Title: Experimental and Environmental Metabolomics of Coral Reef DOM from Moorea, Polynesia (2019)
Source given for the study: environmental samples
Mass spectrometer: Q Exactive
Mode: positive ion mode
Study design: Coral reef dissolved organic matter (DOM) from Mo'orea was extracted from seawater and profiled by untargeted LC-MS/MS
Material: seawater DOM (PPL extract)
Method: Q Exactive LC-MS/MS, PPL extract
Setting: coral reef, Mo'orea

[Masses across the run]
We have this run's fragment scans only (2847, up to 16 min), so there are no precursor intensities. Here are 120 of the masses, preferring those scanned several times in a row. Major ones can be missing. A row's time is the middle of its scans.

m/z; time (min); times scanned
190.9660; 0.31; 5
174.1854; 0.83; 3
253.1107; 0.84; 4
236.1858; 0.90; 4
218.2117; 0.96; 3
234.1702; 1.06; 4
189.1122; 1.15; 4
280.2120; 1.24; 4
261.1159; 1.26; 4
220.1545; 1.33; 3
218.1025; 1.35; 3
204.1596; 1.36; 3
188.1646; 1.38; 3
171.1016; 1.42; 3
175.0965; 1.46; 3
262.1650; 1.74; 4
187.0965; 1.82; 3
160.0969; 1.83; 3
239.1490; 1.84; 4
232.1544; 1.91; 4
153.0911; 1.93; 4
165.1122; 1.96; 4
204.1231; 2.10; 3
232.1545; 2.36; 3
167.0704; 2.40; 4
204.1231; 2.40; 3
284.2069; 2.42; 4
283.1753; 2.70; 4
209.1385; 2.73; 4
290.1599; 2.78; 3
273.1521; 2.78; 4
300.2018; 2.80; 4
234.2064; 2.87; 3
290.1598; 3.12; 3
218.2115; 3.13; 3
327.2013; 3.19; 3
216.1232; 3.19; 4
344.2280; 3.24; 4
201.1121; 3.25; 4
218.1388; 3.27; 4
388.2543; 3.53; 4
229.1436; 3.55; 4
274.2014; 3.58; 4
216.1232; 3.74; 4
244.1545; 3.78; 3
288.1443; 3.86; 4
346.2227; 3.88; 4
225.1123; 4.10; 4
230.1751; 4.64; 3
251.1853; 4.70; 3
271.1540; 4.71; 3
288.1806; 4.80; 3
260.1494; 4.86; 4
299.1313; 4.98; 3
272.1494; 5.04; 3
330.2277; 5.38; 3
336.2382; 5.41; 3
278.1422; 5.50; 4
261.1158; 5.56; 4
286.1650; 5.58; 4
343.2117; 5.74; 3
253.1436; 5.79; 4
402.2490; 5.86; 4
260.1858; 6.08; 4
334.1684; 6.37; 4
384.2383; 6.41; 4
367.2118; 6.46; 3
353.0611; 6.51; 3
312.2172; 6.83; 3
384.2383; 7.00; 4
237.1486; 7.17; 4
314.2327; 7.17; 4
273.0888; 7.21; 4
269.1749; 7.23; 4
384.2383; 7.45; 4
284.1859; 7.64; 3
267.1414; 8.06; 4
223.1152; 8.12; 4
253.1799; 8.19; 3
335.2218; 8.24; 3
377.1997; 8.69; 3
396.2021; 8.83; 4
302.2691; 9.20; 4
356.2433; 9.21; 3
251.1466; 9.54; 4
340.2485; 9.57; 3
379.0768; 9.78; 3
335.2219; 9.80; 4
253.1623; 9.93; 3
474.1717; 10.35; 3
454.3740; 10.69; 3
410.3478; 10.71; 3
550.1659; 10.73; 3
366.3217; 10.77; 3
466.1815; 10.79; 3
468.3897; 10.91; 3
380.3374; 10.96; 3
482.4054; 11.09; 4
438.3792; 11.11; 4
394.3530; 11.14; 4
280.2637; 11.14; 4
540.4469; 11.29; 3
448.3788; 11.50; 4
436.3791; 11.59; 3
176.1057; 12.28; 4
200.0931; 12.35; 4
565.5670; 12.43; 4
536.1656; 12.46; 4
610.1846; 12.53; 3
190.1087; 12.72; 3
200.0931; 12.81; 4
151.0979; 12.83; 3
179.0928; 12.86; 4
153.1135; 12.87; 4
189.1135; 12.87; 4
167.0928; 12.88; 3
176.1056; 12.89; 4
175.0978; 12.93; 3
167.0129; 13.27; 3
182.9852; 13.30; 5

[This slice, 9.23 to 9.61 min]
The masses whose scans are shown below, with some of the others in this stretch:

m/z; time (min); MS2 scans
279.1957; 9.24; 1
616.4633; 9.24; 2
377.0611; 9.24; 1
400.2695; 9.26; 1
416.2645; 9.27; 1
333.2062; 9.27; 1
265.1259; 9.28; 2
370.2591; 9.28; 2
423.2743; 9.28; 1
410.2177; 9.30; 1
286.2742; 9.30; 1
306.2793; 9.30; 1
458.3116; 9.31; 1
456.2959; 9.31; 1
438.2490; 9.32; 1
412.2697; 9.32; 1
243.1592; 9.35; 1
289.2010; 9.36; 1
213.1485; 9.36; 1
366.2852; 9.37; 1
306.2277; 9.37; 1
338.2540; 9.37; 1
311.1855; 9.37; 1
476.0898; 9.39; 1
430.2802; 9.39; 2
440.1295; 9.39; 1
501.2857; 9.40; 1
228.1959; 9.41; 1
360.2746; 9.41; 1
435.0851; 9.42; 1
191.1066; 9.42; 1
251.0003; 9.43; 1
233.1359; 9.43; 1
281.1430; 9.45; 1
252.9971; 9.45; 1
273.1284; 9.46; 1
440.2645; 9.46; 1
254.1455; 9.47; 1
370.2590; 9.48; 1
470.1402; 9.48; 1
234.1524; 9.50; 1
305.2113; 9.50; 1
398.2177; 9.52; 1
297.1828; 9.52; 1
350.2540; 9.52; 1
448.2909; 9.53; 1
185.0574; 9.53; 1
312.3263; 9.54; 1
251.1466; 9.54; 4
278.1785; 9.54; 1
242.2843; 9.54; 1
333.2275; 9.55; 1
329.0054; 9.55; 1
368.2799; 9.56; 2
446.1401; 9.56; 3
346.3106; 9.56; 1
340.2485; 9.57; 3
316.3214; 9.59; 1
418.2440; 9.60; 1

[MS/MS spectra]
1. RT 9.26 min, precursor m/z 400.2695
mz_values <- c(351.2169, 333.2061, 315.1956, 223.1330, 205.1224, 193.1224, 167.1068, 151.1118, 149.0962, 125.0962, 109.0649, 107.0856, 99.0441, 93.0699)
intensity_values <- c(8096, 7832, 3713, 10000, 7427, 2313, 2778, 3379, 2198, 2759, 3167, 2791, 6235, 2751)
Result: Composition C21H38NO6+; not identified further. Estimated probability 0.97.
Peak formulas, by exact mass:
93.0699 C7H9+
99.0441 C5H7O2+
107.0856 C8H11+
109.0649 C7H9O+
125.0962 C8H13O+
151.1118 C10H15O+
167.1068 C10H15O2+
193.1224 C12H17O2+
205.1224 C13H17O2+
223.1330 C13H19O3+ loss of C8H19NO3
315.1956 C20H27O3+
333.2061 C20H29O4+
351.2169 C20H31O5+

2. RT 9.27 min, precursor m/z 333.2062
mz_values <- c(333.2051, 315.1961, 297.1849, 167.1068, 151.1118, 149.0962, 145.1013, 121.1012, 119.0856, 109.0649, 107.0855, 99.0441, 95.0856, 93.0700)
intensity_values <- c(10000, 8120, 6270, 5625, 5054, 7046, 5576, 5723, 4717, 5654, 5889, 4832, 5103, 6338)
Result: Composition C20H29O4+; not identified further. Estimated probability 1.00.
Peak formulas, by exact mass:
93.0700 C7H9+
95.0856 C7H11+
99.0441 C5H7O2+
107.0855 C8H11+
109.0649 C7H9O+
119.0856 C9H11+
145.1013 C11H13+ loss of C9H16O4
151.1118 C10H15O+ loss of C10H14O3
167.1068 C10H15O2+ loss of C10H14O2
297.1849 C20H25O2+ loss of 2 H2O
315.1961 C20H27O3+ loss of H2O
333.2051 C20H29O4+ precursor

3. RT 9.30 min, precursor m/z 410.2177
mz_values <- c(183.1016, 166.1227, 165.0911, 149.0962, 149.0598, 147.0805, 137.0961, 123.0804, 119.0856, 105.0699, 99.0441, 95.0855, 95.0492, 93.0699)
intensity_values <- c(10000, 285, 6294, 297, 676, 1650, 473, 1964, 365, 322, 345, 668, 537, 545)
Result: Likely formula C21H28O7 ([M+NH4]+, ion C21H32NO7+). Estimated probability 0.98.
Peak formulas, by exact mass:
93.0699 C7H9+
95.0492 C6H7O+
95.0855 C7H11+
137.0961 C9H13O+
147.0805 C10H11O+
149.0598 C9H9O2+
165.0911 C10H13O2+
183.1016 C10H15O3+

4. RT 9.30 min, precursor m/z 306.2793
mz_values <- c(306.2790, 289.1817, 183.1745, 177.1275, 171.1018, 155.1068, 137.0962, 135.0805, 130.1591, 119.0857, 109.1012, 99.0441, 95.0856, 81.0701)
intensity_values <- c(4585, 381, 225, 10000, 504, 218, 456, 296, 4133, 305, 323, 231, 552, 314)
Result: Likely formula C20H35NO ([M+H]+, ion C20H36NO+). Estimated probability 0.85.
Possible structures for C20H35NO [M+H]+ (probability):
2-tert-butyl-6-[(dibutylamino)methyl]-4-methylphenol, CCCCN(CCCC)Cc1cc(C)cc(C(C)(C)C)c1O, p=0.38
something else, p=0.62
Peak formulas, by exact mass:
95.0856 C7H11+
130.1591 C8H20N+ loss of C12H16O
137.0962 C9H13O+ loss of C11H23N
177.1275 C12H17O+ loss of C8H19N
306.2790 C20H36NO+ precursor

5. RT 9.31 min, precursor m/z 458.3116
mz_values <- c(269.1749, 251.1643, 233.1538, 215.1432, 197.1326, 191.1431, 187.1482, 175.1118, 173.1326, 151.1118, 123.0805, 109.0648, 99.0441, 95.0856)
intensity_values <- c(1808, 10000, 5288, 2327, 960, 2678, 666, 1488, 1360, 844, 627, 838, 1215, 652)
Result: Likely formula C24H40O7 ([M+NH4]+, ion C24H44NO7+). Estimated probability 0.97.
Peak formulas, by exact mass:
95.0856 C7H11+
99.0441 C5H7O2+
109.0648 C7H9O+
151.1118 C10H15O+
173.1326 C13H17+
175.1118 C12H15O+
187.1482 C14H19+
191.1431 C13H19O+
197.1326 C15H17+
215.1432 C15H19O+
233.1538 C15H21O2+
251.1643 C15H23O3+
269.1749 C15H25O4+ loss of C9H19NO3

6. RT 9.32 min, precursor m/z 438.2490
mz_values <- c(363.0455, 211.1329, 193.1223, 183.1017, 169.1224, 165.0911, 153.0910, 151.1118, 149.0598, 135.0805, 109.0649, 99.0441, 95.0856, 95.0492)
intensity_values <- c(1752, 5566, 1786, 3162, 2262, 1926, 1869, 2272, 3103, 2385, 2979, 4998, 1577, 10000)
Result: Likely formula C23H32O7 ([M+NH4]+, ion C23H36NO7+). Estimated probability 0.89.
Peak formulas, by exact mass:
95.0492 C6H7O+
95.0856 C7H11+
99.0441 C5H7O2+
109.0649 C7H9O+
149.0598 C9H9O2+
151.1118 C10H15O+
153.0910 C9H13O2+
165.0911 C10H13O2+
169.1224 C10H17O2+
183.1017 C10H15O3+
193.1223 C12H17O2+
211.1329 C12H19O3+

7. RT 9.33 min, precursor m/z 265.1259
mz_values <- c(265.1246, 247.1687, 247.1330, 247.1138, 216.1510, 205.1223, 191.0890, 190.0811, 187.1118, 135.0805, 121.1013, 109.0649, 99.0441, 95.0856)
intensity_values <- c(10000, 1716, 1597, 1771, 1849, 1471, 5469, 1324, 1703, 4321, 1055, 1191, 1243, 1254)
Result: Ion formula probably C15H21O2S+. Estimated probability 0.73.
Peak formulas, by exact mass:
95.0856 C7H11+ loss of C8H10O2S
99.0441 C5H7O2+ loss of C10H14S
109.0649 C7H9O+ loss of C8H12OS
187.1118 C13H15O+ loss of C2H6OS
190.0811 C12H14S+•
191.0890 C12H15S+ loss of C3H6O2
205.1223 C13H17O2+ loss of C2H4S
216.1510 C15H20O+•
265.1246 C15H21O2S+ precursor

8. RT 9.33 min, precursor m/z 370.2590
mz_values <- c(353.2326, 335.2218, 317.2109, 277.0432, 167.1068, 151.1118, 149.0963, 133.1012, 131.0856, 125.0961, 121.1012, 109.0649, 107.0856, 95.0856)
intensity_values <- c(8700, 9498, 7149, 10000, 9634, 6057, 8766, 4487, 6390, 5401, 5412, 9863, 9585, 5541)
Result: Likely formula C20H32O5 ([M+NH4]+, ion C20H36NO5+). Estimated probability 0.94.
Possible structures for C20H32O5 [M+NH4]+ (probability):
Narbonolide, CCC1OC(=O)C(C)C(=O)C(C)C(O)C(C)CC(C)C(=O)C=CC1C, p=0.08
Neorustmicin D, CCC1OC(=O)C(C)C(O)C(=O)CC(C)=CC(C)C(O)C(C)=CC1C, p=0.05
something else, p=0.87
Peak formulas, by exact mass:
95.0856 C7H11+
107.0856 C8H11+
109.0649 C7H9O+
125.0961 C8H13O+
131.0856 C10H11+
151.1118 C10H15O+
167.1068 C10H15O2+
317.2109 C20H29O3+ loss of 2 H2O + NH3
335.2218 C20H31O4+ loss of H2O + NH3
353.2326 C20H33O5+ loss of NH3

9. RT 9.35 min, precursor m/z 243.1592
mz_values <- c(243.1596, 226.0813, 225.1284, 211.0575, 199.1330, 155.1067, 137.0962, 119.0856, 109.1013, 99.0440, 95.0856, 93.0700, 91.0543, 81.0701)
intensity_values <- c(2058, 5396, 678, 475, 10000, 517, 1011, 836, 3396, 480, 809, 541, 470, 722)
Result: Ion formula probably C13H23O4+. Estimated probability 0.85.
Peak formulas, by exact mass:
81.0701 C6H9+ loss of C7H14O4
91.0543 C7H7+
93.0700 C7H9+ loss of C6H14O4
95.0856 C7H11+ loss of C6H12O4
99.0440 C5H7O2+ loss of C8H16O2
109.1013 C8H13+ loss of C5H10O4
119.0856 C9H11+
137.0962 C9H13O+ loss of C4H10O3
155.1067 C9H15O2+ loss of C4H8O2
199.1330 C11H19O3+ loss of C2H4O
243.1596 C13H23O4+ precursor

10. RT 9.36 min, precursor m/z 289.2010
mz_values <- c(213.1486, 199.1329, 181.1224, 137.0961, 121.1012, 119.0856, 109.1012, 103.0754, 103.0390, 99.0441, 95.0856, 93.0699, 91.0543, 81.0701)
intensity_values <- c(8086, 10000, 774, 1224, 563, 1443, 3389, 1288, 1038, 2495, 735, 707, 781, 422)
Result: Likely formula C15H28O5 ([M+H]+, ion C15H29O5+). Estimated probability 0.94.
Peak formulas, by exact mass:
81.0701 C6H9+
91.0543 C7H7+
93.0699 C7H9+
95.0856 C7H11+ loss of C8H18O5
99.0441 C5H7O2+ loss of C10H22O3
103.0390 C4H7O3+ loss of C11H22O2
103.0754 C5H11O2+ loss of C10H18O3
109.1012 C8H13+ loss of C7H16O5
119.0856 C9H11+
137.0961 C9H13O+
199.1329 C11H19O3+ loss of C4H10O2
213.1486 C12H21O3+ loss of C3H8O2

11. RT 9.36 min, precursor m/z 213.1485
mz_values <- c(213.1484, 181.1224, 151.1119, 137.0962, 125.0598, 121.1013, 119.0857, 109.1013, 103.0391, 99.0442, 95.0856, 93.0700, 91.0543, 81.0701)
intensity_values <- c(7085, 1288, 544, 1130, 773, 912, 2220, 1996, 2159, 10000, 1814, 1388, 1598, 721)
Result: Composition C12H21O3+; not identified further. Estimated probability 1.00.
Peak formulas, by exact mass:
81.0701 C6H9+ loss of C6H12O3
91.0543 C7H7+
93.0700 C7H9+ loss of C5H12O3
95.0856 C7H11+ loss of C5H10O3
99.0442 C5H7O2+ loss of C7H14O
103.0391 C4H7O3+ loss of C8H14
109.1013 C8H13+ loss of C4H8O3
119.0857 C9H11+
125.0598 C7H9O2+ loss of C5H12O
137.0962 C9H13O+ loss of C3H8O2
151.1119 C10H15O+ loss of C2H6O2
181.1224 C11H17O2+ loss of CH4O
213.1484 C12H21O3+ precursor

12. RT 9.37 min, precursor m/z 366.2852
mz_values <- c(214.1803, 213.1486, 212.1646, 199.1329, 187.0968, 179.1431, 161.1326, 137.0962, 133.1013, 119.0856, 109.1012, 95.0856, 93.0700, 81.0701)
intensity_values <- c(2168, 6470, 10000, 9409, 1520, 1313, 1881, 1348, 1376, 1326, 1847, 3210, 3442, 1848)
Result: Ion formula probably C18H40NO6+. This ion alone may not settle the call. Estimated probability 0.77.
Peak formulas, by exact mass:
81.0701 C6H9+
93.0700 C7H9+
95.0856 C7H11+
109.1012 C8H13+
119.0856 C9H11+
137.0962 C9H13O+
161.1326 C12H17+
179.1431 C12H19O+
187.0968 C9H15O4+
199.1329 C11H19O3+

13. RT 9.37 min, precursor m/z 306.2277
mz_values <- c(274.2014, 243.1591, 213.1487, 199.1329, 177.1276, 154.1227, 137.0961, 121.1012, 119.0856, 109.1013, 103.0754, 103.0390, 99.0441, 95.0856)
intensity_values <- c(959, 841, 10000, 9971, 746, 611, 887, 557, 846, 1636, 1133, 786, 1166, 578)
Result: Comes out with scan 10, and together they fit one molecule, C15H28O5, as [M+H]+ there and [M+NH4]+ here. So this ion is probably C15H32NO5+.
Peak formulas, by exact mass:
95.0856 C7H11+
99.0441 C5H7O2+
103.0390 C4H7O3+
103.0754 C5H11O2+
109.1013 C8H13+
119.0856 C9H11+
137.0961 C9H13O+
154.1227 C9H16NO+
177.1276 C12H17O+
213.1487 C12H21O3+
243.1591 C13H23O4+
274.2014 C14H28NO4+ loss of CH4O

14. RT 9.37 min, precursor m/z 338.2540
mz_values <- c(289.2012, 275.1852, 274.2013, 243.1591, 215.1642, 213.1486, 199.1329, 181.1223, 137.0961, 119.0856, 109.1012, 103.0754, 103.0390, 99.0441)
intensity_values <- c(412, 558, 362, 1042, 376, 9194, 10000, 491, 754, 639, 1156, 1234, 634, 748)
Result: Likely formula C16H32O6 ([M+NH4]+, ion C16H36NO6+). Much of the strong signal is not assigned to this ion.

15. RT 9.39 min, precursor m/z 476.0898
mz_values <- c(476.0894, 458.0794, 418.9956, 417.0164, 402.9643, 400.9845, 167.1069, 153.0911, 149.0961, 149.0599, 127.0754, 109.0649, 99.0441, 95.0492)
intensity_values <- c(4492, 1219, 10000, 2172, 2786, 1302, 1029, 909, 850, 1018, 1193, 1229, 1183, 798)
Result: Precursor loses H2O to 458.0794, C3H9N to 417.0164. By mass alone: 167.1069 C10H15O2+, 153.0911 C9H13O2+, 127.0754 C7H11O2+, 109.0649 C7H9O+, 99.0441 C5H7O2+, 95.0492 C6H7O+. No formula scored well. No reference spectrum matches.

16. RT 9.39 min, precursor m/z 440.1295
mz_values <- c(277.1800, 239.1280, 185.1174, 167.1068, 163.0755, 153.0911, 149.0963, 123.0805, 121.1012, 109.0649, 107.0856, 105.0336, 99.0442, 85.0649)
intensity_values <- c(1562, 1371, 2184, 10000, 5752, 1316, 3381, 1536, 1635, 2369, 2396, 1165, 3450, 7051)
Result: By mass alone: 167.1068 C10H15O2+, 153.0911 C9H13O2+, 109.0649 C7H9O+, 107.0856 C8H11+, 99.0442 C5H7O2+, 85.0649 C5H9O+. Candidate ion formulas, none certain: C14H28NNaO11P+, score 0.25. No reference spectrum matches.

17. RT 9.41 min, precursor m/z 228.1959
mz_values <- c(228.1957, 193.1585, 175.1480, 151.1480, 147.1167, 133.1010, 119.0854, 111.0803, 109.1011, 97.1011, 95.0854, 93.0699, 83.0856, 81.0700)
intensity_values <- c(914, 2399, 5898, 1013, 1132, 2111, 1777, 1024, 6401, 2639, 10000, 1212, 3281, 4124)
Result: Composition C13H26NO2+; not identified further. Estimated probability 1.00. Class: Fatty Acyls.
Peak formulas, by exact mass:
81.0700 C6H9+ loss of C7H17NO2
83.0856 C6H11+ loss of C7H15NO2
93.0699 C7H9+
95.0854 C7H11+ loss of C6H15NO2
97.1011 C7H13+ loss of C6H13NO2
109.1011 C8H13+ loss of C5H13NO2
111.0803 C7H11O+ loss of C6H15NO
119.0854 C9H11+
147.1167 C11H15+
151.1480 C11H19+ loss of C2H7NO2
175.1480 C13H19+ loss of 2 H2O + NH3
193.1585 C13H21O+ loss of H2O + NH3
228.1957 C13H26NO2+ precursor

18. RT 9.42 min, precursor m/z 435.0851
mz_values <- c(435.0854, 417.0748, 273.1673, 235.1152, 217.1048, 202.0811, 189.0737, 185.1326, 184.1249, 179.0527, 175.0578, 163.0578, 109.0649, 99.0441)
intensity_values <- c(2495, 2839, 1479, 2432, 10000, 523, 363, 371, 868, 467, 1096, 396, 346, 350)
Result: Precursor loses H2O to 417.0748. Candidate ion formulas, none certain: C19H19N2O8S+, score 0.32. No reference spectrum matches.

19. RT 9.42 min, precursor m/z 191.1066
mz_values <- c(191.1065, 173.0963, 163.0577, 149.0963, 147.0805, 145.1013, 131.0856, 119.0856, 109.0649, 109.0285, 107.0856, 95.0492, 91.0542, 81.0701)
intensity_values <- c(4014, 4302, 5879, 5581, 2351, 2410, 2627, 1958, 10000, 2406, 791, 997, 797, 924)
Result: Composition C12H15O2+; not identified further. Estimated probability 1.00.
Peak formulas, by exact mass:
81.0701 C6H9+ loss of C6H6O2
91.0542 C7H7+ loss of C5H8O2
95.0492 C6H7O+ loss of C6H8O
107.0856 C8H11+ loss of C4H4O2
109.0285 C6H5O2+ loss of C6H10
109.0649 C7H9O+ loss of C5H6O
119.0856 C9H11+ loss of C3H4O2
131.0856 C10H11+ loss of C2H4O2
145.1013 C11H13+ loss of CH2O2
147.0805 C10H11O+ loss of C2H4O
173.0963 C12H13O+ loss of H2O
191.1065 C12H15O2+ precursor

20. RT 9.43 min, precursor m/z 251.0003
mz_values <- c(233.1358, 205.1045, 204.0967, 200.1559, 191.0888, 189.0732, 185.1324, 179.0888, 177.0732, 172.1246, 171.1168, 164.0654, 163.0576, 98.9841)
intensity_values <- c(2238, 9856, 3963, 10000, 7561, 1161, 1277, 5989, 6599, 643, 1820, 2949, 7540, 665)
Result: Likely formula C6H13Cl2O4P ([M+H]+, ion C6H14Cl2O4P+). Much of the strong signal is not assigned to this ion.

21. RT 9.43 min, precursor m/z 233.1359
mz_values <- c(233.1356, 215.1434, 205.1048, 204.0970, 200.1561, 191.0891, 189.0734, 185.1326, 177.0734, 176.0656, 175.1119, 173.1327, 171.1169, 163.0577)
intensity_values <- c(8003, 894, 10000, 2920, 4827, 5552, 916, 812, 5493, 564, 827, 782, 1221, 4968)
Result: Precursor loses C2H4 to 205.1048, C3H6 to 191.0891, C4H8 to 177.0734. Candidate ion formulas, none certain: C15H21S+, score 0.80. Under C15H21S+: fragments: 205.1048 C13H17S+, 191.0891 C12H15S+, 189.0734 C12H13S+, 185.1326 C14H17+, 177.0734 C11H13S+, 173.1327 C13H17+, 171.1169 C13H15+, 163.0577 C10H11S+. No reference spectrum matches.

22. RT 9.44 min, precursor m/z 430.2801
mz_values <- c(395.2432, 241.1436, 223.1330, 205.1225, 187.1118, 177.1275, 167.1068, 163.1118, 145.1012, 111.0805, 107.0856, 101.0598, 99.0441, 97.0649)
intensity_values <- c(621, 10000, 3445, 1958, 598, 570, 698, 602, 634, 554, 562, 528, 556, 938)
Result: Likely formula C22H36O7 ([M+NH4]+, ion C22H40NO7+). Estimated probability 0.99.
Peak formulas, by exact mass:
97.0649 C6H9O+
99.0441 C5H7O2+
101.0598 C5H9O2+
107.0856 C8H11+
111.0805 C7H11O+
145.1012 C11H13+
163.1118 C11H15O+
167.1068 C10H15O2+
177.1275 C12H17O+
187.1118 C13H15O+
205.1225 C13H17O2+
223.1330 C13H19O3+
241.1436 C13H21O4+ loss of C9H19NO3
395.2432 C22H35O6+ loss of H2O + NH3

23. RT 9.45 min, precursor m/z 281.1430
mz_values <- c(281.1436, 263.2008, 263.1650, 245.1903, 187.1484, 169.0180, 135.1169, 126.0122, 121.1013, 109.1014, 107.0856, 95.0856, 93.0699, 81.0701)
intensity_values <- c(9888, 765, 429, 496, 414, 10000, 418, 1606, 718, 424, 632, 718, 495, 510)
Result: By mass alone: 107.0856 C8H11+, 95.0856 C7H11+, 81.0701 C6H9+. No formula scored well. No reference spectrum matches.

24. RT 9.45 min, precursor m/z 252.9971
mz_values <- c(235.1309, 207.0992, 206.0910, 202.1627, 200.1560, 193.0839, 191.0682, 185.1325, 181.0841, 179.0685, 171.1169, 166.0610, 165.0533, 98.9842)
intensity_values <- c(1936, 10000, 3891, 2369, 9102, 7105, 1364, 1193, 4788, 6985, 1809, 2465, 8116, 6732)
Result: Ion formula probably C6H14Cl2O4P+. What was isolated is the M+2 isotope of that ion.

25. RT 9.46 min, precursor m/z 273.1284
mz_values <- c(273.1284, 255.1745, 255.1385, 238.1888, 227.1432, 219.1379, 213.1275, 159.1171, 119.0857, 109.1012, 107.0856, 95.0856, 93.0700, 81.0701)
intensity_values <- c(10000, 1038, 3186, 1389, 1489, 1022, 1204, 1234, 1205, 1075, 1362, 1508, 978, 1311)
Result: Ion formula probably C15H22NaOS+. This ion alone may not settle the call. Estimated probability 0.84.
Peak formulas, by exact mass:
81.0701 C6H9+ loss of C9H13NaOS
93.0700 C7H9+ loss of C8H13NaOS
95.0856 C7H11+ loss of C8H11NaOS
107.0856 C8H11+ loss of C7H11NaOS
109.1012 C8H13+ loss of C7H9NaOS
119.0857 C9H11+ loss of C6H11NaOS
159.1171 C12H15+ loss of C3H7NaOS
273.1284 C15H22NaOS+ precursor

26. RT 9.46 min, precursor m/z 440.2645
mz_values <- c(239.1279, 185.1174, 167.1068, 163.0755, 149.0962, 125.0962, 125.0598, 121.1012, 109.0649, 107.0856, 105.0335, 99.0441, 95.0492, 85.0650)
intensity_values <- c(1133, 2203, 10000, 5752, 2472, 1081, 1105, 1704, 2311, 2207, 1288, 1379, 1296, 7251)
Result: Likely formula C23H34O7 ([M+NH4]+, ion C23H38NO7+). Estimated probability 0.98.
Peak formulas, by exact mass:
85.0650 C5H9O+
95.0492 C6H7O+
99.0441 C5H7O2+
105.0335 C7H5O+
107.0856 C8H11+
109.0649 C7H9O+
125.0598 C7H9O2+
125.0962 C8H13O+
163.0755 C10H11O2+
167.1068 C10H15O2+
185.1174 C10H17O3+
239.1279 C13H19O4+

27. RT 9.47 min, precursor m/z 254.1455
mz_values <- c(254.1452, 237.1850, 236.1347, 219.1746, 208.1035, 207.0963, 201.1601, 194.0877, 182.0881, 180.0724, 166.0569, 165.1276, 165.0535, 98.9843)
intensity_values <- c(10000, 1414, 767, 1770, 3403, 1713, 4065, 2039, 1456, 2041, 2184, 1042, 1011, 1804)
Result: Precursor loses H2O to 236.1347, C2H6O to 208.1035. No formula scored well. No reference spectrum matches.

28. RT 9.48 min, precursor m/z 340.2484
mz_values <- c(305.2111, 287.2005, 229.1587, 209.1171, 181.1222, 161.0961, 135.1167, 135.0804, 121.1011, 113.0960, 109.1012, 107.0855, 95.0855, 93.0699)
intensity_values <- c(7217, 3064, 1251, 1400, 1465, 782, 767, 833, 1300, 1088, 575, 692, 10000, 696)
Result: Composition C19H34NO4+; not identified further. Estimated probability 1.00.
Peak formulas, by exact mass:
93.0699 C7H9+
95.0855 C7H11+
107.0855 C8H11+
109.1012 C8H13+
113.0960 C7H13O+
135.1167 C10H15+
161.0961 C11H13O+
181.1222 C11H17O2+ loss of C8H17NO2
209.1171 C12H17O3+ loss of C7H17NO
229.1587 C16H21O+
287.2005 C19H27O2+ loss of 2 H2O + NH3
305.2111 C19H29O3+ loss of H2O + NH3

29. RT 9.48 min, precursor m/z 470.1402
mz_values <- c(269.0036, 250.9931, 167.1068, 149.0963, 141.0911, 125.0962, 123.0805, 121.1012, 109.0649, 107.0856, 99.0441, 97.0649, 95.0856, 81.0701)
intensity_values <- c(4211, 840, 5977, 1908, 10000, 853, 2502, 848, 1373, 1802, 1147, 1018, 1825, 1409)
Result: By mass alone: 167.1068 C10H15O2+, 141.0911 C8H13O2+, 125.0962 C8H13O+, 109.0649 C7H9O+, 107.0856 C8H11+, 99.0441 C5H7O2+, 97.0649 C6H9O+, 95.0856 C7H11+, 81.0701 C6H9+. Candidate ion formulas, none certain: C19H24N3O11+, score 0.17. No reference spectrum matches.

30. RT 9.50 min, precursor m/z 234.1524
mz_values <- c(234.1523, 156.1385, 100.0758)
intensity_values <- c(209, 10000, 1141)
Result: Ion formula probably C11H24NO2S+. Estimated probability 0.57.
Peak formulas, by exact mass:
100.0758 C5H10NO+ loss of C6H14OS
156.1385 C9H18NO+ loss of C2H6OS
234.1523 C11H24NO2S+ precursor

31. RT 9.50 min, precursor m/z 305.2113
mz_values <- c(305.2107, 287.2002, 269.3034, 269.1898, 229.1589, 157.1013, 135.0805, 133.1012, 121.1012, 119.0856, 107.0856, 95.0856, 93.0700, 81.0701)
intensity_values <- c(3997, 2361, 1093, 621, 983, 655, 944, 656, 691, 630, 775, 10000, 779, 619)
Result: Composition C19H29O3+; not identified further. Estimated probability 1.00.
Peak formulas, by exact mass:
81.0701 C6H9+
93.0700 C7H9+
95.0856 C7H11+
107.0856 C8H11+ loss of C11H18O3
119.0856 C9H11+ loss of C10H18O3
157.1013 C12H13+ loss of C7H16O3
229.1589 C16H21O+ loss of C3H8O2
269.1898 C19H25O+ loss of 2 H2O
287.2002 C19H27O2+ loss of H2O
305.2107 C19H29O3+ precursor

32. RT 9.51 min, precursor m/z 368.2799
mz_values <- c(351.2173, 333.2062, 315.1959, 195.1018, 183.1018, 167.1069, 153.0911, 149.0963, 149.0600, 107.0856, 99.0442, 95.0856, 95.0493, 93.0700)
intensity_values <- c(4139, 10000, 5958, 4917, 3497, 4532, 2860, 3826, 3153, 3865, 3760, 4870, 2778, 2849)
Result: Ion formula probably C21H38NO4+. Estimated probability 0.89.
Peak formulas, by exact mass:
93.0700 C7H9+
95.0493 C6H7O+
95.0856 C7H11+
99.0442 C5H7O2+
107.0856 C8H11+
149.0600 C9H9O2+
153.0911 C9H13O2+
167.1069 C10H15O2+
183.1018 C10H15O3+ loss of C11H23NO
195.1018 C11H15O3+ loss of C10H23NO

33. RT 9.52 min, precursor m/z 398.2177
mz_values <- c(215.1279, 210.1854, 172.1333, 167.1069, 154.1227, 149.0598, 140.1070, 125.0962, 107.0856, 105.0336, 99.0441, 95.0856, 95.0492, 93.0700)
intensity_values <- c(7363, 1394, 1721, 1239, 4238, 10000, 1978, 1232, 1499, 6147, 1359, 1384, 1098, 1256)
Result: Composition C20H32NO7+; not identified further. Estimated probability 0.95.
Peak formulas, by exact mass:
93.0700 C7H9+
95.0492 C6H7O+
95.0856 C7H11+
99.0441 C5H7O2+
105.0336 C7H5O+
107.0856 C8H11+
125.0962 C8H13O+
149.0598 C9H9O2+
154.1227 C9H16NO+
167.1069 C10H15O2+
172.1333 C9H18NO2+
210.1854 C13H24NO+ loss of C7H8O6
215.1279 C11H19O4+ loss of C9H13NO3

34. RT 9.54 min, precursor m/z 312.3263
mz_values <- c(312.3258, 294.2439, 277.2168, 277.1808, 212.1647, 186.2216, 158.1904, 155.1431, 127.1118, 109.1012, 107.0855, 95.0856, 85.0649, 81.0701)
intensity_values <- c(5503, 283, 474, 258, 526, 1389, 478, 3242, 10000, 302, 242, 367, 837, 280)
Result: Composition C20H42NO+; not identified further. Estimated probability 0.99.
Peak formulas, by exact mass:
85.0649 C5H9O+
127.1118 C8H15O+ loss of C12H27N
155.1431 C10H19O+ loss of C10H23N
158.1904 C10H24N+ loss of C10H18O
186.2216 C12H28N+ loss of C8H14O
312.3258 C20H42NO+ precursor

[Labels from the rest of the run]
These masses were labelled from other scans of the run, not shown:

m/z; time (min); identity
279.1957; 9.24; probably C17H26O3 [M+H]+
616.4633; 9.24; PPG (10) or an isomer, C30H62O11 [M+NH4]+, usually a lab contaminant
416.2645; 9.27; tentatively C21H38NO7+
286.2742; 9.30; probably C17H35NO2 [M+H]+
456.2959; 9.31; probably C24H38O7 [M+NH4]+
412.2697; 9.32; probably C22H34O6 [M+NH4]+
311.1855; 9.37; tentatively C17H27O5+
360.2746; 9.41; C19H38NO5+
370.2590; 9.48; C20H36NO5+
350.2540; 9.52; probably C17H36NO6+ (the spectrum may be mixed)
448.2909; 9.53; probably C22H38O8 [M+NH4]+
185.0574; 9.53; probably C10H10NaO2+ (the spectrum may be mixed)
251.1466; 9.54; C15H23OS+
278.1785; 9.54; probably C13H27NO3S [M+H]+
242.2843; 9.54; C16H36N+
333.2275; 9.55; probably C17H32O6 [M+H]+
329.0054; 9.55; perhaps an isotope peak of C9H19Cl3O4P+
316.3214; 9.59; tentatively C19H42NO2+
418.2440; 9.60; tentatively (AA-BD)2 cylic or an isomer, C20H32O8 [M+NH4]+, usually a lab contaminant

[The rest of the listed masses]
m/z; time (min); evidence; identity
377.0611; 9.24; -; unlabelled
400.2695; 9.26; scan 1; C21H38NO6+
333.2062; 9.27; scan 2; C20H29O4+
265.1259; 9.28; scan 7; tentatively C15H21O2S+
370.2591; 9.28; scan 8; probably C20H32O5 [M+NH4]+
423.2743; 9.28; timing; probably [M+H-H2O]+ of the molecule that gives 458.3116 (C24H40O7)
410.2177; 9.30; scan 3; probably C21H28O7 [M+NH4]+
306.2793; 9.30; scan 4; probably C20H35NO [M+H]+
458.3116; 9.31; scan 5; probably C24H40O7 [M+NH4]+
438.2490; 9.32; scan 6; probably C23H32O7 [M+NH4]+
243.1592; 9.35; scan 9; tentatively C13H23O4+
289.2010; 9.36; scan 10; probably C15H28O5 [M+H]+
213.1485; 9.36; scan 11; C12H21O3+
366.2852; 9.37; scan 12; tentatively C18H40NO6+
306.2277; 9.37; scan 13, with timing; probably [M+NH4]+ of the molecule that gives 289.2010 (C15H28O5)
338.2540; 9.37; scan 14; probably C16H32O6 [M+NH4]+ (the spectrum may be mixed)
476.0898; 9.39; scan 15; unlabelled
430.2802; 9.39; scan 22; probably C22H36O7 [M+NH4]+
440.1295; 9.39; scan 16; unlabelled
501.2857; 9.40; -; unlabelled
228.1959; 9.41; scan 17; C13H26NO2+
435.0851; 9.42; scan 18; unlabelled
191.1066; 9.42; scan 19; C12H15O2+
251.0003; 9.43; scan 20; probably C6H13Cl2O4P [M+H]+ (the spectrum may be mixed)
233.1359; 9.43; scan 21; unlabelled
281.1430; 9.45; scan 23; unlabelled
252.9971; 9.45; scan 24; perhaps an isotope peak of C6H14Cl2O4P+
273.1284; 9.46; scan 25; tentatively C15H22NaOS+
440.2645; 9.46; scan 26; probably C23H34O7 [M+NH4]+
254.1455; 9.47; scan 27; unlabelled
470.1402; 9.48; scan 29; unlabelled
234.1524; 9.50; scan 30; tentatively C11H24NO2S+
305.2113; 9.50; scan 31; C19H29O3+
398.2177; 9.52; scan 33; C20H32NO7+
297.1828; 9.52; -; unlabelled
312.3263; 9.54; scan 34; C20H42NO+
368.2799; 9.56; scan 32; tentatively C21H38NO4+
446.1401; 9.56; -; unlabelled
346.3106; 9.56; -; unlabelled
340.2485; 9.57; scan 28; C19H34NO4+

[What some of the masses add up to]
- At 9.31 min, 2 masses probably come from one molecule, C24H40O7: 458.3116 [M+NH4]+ and 423.2743 [M+H-H2O]+.
- At 9.36 min, 2 masses probably come from one molecule, C15H28O5: 289.2010 [M+H]+ and 306.2277 [M+NH4]+.